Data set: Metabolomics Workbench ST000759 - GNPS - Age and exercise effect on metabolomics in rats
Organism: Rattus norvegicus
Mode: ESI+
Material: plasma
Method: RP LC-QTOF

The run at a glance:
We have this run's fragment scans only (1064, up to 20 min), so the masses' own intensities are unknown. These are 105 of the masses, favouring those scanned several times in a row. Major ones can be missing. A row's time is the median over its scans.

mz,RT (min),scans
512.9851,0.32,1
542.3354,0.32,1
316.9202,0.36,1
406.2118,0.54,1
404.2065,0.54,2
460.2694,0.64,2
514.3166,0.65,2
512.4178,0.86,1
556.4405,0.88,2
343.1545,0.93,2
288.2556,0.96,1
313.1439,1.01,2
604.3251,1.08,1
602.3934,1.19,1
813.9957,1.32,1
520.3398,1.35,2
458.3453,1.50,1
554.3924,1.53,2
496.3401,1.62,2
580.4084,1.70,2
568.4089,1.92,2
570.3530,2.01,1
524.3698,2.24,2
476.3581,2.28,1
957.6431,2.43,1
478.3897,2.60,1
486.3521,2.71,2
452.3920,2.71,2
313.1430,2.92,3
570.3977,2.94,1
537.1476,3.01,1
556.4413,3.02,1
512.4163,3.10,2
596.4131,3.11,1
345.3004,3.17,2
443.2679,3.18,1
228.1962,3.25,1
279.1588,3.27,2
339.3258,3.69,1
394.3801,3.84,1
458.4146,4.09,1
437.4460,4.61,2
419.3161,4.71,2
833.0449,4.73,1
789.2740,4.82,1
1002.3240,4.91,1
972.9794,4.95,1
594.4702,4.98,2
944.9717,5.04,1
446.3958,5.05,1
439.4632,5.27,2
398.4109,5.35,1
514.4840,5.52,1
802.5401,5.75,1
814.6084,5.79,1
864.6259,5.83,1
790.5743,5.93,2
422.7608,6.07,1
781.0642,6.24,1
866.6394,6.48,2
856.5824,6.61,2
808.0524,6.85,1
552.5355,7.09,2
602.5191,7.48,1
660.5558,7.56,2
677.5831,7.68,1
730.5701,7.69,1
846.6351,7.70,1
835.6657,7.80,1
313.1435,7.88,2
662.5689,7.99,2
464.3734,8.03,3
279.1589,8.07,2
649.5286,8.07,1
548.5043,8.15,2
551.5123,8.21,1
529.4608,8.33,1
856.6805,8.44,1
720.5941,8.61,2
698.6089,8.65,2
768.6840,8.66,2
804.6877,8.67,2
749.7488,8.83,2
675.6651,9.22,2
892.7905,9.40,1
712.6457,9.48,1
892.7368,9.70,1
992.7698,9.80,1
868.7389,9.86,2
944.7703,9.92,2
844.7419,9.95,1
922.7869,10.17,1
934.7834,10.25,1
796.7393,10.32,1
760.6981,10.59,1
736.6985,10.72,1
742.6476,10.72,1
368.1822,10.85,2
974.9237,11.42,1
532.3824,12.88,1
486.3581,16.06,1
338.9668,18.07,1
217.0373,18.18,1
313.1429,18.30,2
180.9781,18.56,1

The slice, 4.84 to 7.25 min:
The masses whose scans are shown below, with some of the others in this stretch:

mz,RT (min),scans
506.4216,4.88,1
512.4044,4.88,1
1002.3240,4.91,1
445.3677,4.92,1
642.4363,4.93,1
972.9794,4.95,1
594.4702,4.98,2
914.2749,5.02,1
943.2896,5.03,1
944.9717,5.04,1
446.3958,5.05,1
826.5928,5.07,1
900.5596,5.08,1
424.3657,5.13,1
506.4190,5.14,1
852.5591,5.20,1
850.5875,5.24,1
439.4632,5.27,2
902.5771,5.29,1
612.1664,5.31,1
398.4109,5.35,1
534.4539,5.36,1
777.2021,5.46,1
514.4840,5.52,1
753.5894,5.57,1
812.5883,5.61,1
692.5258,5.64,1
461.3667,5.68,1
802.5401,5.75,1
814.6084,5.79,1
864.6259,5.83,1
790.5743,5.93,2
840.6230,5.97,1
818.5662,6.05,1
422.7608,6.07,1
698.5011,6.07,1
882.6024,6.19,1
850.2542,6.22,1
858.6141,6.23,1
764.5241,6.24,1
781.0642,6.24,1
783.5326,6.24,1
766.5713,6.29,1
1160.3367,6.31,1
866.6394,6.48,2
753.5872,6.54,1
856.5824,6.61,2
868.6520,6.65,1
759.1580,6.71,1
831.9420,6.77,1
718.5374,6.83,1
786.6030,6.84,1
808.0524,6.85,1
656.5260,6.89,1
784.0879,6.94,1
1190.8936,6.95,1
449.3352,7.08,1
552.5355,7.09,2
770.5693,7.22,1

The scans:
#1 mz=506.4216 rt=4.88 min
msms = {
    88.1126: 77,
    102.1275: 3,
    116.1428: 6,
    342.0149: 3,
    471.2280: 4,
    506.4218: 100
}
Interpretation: Formula C31H55NO4 ([M+H]+), rings plus double bonds: 5. No structure assigned.
Peak assignments: 506.4218: precursor | 116.1428: C7H18N+ | 88.1126: C5H14N+

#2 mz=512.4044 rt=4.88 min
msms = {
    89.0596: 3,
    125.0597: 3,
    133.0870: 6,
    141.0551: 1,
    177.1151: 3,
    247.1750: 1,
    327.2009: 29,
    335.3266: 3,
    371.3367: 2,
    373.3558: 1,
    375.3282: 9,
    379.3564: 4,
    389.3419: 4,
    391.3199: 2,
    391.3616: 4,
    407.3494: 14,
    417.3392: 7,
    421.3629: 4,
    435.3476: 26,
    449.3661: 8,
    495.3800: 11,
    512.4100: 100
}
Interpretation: Mass differences fit NH3 to 495.3800. Small ions: 133.0870 C6H13O3+, 89.0596 C4H9O2+. Possible markers: 133.0870 (polyethylene glycol unit).

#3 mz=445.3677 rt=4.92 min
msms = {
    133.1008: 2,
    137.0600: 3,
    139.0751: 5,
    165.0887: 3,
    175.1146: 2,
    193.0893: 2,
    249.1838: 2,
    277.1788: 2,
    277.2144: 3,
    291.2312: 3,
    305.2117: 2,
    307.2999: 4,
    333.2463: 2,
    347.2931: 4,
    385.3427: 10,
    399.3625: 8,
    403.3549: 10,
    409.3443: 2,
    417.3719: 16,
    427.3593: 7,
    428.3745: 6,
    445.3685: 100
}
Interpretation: Ion formula C29H49O3+; adduct and structure open.
Peak assignments: 445.3685: precursor | 427.3593: C29H47O2+ (loss of H2O) | 417.3719: C28H49O2+ (loss of CO) | 409.3443: C29H45O+ (loss of 2 H2O) | 403.3549: C27H47O2+ (loss of C2H2O) | 399.3625: C28H47O+ (loss of CH2O2) | 347.2931: C23H39O2+ (loss of C6H10O) | 307.2999: C21H39O+ | 305.2117: C19H29O3+ | 291.2312: C19H31O2+ | 277.1788: C17H25O3+ | 249.1838: C16H25O2+ | 139.0751: C8H11O2+ | 137.0600: C8H9O2+ | 133.1008: C10H13+
Ranked candidates for C29H48O3 [M+H]+: CC(=O)Oc1cc(C)c2c(c1)CCC(C)(CCCC(C)CCCC(C)CCCC(C)C)O2 (0.10) | CC(=CCC1=C(C)C(=O)C2(C)OC2(C)C1=O)CCCC(C)CCCC(C)CCCC(C)C (0.04) | none of these (0.86)

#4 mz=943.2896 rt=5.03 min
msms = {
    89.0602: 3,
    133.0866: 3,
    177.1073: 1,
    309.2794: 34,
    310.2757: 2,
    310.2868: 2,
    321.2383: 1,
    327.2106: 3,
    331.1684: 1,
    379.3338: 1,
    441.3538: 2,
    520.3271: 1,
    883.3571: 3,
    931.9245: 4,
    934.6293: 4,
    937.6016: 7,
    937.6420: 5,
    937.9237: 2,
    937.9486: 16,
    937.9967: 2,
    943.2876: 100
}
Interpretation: Small ions: 133.0866 C6H13O3+, 89.0602 C4H9O2+.

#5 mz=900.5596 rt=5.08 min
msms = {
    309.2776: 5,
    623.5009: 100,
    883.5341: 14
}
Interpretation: [M+NH4]+ of PI 38:6, C47H79O13P (rule-based lipid annotation).
Peak assignments: 883.5341: C47H80O13P+ (loss of NH3) | 309.2776: C20H37O2+

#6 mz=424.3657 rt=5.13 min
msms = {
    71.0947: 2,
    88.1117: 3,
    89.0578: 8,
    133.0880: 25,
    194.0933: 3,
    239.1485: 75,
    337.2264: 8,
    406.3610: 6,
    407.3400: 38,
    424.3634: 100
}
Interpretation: Ion formula C22H50NO6+; adduct and structure open. Class: Organooxygen compounds.
Peak assignments: 424.3634: precursor | 407.3400: C22H47O6+ (loss of NH3) | 239.1485: C10H23O6+

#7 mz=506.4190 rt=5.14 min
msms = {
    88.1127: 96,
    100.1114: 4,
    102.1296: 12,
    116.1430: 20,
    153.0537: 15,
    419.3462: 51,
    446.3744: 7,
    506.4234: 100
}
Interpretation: Small ions: 116.1430 C7H18N+, 88.1127 C5H14N+.

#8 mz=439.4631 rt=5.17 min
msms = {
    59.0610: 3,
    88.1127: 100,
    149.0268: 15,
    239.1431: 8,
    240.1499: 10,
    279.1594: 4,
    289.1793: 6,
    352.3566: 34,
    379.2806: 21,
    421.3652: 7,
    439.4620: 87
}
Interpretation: Best ion formula, uncertain: C28H59N2O+.
Peak assignments: 439.4620: precursor | 352.3566: C23H46NO+ (loss of C5H13N) | 88.1127: C5H14N+

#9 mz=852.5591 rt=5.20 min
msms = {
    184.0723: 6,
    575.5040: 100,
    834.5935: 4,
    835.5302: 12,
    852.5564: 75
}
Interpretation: C43H83NO13P+; most likely C43H79O13P as [M+NH4]+. No structure assigned. Class: Glycerophospholipids.
Peak assignments: 852.5564: precursor | 835.5302: C43H80O13P+ (loss of NH3) | 575.5040: C37H67O4+ | 184.0723: C5H15NO4P+

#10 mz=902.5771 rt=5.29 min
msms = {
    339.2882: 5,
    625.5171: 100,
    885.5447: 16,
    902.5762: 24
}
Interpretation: C47H85NO13P+; most likely C47H81O13P as [M+NH4]+. No structure assigned. Class: Glycerophospholipids.
Peak assignments: 902.5762: precursor | 885.5447: C47H82O13P+ (loss of NH3) | 339.2882: C21H39O3+

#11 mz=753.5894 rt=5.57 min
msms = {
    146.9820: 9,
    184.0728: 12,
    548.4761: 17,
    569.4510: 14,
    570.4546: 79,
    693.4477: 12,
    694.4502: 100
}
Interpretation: Best ion formula, uncertain: C43H82N2O6P+.

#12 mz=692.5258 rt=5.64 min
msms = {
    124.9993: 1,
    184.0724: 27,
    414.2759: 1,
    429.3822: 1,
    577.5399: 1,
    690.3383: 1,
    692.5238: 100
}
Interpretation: PC 29:0, C37H74NO8P, [M+H]+; phosphatidylcholine by its class-specific fragments. Sum composition; the individual chains are not resolved.
Peak assignments: 692.5238: precursor | 184.0724: C5H15NO4P+

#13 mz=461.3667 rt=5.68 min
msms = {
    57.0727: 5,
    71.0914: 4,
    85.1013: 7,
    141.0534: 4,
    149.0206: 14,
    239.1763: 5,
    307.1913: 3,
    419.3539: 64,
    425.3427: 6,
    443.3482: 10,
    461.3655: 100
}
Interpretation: Mass differences fit C2H2O to 419.3539. Small ions: 85.1013 C6H13+.

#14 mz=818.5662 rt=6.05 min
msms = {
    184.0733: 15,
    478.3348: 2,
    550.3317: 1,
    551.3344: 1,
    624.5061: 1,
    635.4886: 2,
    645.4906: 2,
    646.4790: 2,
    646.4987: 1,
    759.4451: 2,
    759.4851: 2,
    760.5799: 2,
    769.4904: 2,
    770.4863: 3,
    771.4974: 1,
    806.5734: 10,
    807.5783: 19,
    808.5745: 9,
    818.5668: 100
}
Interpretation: The ion is best explained as C47H81NO8P+.
Peak assignments: 818.5668: precursor | 760.5799: C46H81O6P+• | 646.4790: C35H69NO7P+ | 550.3317: C30H49NO6P+ | 184.0733: C5H15NO4P+

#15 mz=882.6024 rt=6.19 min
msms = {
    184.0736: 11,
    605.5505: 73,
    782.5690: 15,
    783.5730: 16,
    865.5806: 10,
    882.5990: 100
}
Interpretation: Level 4: C45H89NO13P+.
Peak assignments: 882.5990: precursor | 865.5806: C45H86O13P+ (loss of NH3) | 783.5730: C41H84O11P+ (loss of C4H5NO2) | 605.5505: C39H73O4+ | 184.0736: C5H15NO4P+

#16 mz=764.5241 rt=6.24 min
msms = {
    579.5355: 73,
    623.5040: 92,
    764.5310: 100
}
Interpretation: Level 3: PE 38:6 | C43H74NO8P | [M+H]+. Only the total of carbons and double bonds is known.
Peak assignments: 764.5310: precursor | 623.5040: C41H67O4+ | 579.5355: C37H71O4+

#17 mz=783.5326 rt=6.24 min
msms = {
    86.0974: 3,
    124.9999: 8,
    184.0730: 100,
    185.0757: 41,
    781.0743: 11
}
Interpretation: Probably PC 34:6;O, C42H72NO9P, as [M+NH4]+.
Peak assignments: 184.0730: C5H15NO4P+ | 124.9999: C2H6O4P+

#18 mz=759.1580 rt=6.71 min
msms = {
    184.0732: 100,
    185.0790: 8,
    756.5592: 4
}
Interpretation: Tentative formulas, best first: C29H36NaO22+, score 0.09.

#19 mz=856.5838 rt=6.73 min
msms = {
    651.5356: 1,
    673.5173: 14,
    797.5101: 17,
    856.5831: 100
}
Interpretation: C48H84NNaO8P+; most likely C48H84NO8P as [M+Na]+. No structure assigned. Class: Glycerophospholipids.
Peak assignments: 856.5831: precursor | 797.5101: C45H75NaO8P+ (loss of C3H9N)

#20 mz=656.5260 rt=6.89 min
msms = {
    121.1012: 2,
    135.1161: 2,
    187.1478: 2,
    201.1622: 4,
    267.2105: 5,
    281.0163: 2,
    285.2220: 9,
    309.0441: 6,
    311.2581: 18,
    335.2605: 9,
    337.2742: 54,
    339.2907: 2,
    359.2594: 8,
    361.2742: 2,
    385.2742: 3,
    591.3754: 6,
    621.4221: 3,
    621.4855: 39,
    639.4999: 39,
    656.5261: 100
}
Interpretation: DG 38:7, C41H66O5, [M+NH4]+; diacylglycerol by its class-specific fragments.
Peak assignments: 656.5261: precursor | 639.4999: C41H67O5+ (loss of NH3) | 621.4855: C41H65O4+ (loss of H2O + NH3) | 385.2742: C25H37O3+ | 361.2742: C23H37O3+ | 359.2594: C23H35O3+ | 339.2907: C21H39O3+ | 337.2742: C21H37O3+ | 335.2605: C21H35O3+ | 311.2581: C19H35O3+ | 285.2220: C20H29O+ | 267.2105: C20H27+

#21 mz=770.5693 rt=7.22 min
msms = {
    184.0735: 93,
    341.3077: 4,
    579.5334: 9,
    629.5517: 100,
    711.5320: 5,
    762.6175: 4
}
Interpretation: Ion formula C43H81NO8P+; adduct and structure open. Class: Glycerophospholipids.
Peak assignments: 711.5320: C41H76O7P+ (loss of C2H5NO) | 629.5517: C41H73O4+ | 579.5334: C37H71O4+ | 184.0735: C5H15NO4P+

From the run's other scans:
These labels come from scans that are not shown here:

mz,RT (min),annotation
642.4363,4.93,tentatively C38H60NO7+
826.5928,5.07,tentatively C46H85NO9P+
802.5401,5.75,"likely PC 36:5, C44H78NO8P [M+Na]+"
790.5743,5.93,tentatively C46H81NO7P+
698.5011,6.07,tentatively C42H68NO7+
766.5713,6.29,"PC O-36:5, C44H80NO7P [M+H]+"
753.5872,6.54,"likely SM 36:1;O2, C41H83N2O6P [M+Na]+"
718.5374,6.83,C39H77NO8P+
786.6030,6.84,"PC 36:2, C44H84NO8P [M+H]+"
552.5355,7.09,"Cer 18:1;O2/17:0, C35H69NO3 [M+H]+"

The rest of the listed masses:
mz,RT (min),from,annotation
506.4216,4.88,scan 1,probably C31H55NO4 [M+H]+
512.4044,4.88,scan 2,unlabelled
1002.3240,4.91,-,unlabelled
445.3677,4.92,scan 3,C29H49O3+
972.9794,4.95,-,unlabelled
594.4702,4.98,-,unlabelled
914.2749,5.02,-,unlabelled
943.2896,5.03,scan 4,unlabelled
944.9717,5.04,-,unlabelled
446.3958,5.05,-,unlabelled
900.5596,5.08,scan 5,"PI 38:6, C47H79O13P [M+NH4]+"
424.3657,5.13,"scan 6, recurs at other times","C22H50NO6+ (perhaps background, or a peak's tail)"
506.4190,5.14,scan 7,unlabelled
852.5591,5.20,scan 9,probably C43H79O13P [M+NH4]+
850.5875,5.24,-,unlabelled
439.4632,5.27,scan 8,tentatively C28H59N2O+
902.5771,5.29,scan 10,probably C47H81O13P [M+NH4]+
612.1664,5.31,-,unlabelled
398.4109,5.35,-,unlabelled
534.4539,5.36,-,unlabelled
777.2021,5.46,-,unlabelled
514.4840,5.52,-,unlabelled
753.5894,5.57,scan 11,tentatively C43H82N2O6P+
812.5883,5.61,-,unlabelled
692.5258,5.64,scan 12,"PC 29:0, C37H74NO8P [M+H]+"
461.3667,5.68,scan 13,unlabelled
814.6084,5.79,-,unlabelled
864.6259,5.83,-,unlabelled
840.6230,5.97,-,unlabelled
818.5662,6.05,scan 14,C47H81NO8P+
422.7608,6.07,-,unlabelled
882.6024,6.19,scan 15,C45H89NO13P+
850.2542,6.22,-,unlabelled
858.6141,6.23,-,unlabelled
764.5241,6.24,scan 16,"PE 38:6, C43H74NO8P [M+H]+"
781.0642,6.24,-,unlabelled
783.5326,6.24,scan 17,"likely PC 34:6;O, C42H72NO9P [M+NH4]+"
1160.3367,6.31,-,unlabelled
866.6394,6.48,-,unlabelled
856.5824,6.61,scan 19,probably C48H84NO8P [M+Na]+
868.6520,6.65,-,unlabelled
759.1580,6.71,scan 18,unlabelled
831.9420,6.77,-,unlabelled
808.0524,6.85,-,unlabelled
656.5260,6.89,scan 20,"DG 38:7, C41H66O5 [M+NH4]+"
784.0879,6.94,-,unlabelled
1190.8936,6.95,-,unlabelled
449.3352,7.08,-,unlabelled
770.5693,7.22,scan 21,C43H81NO8P+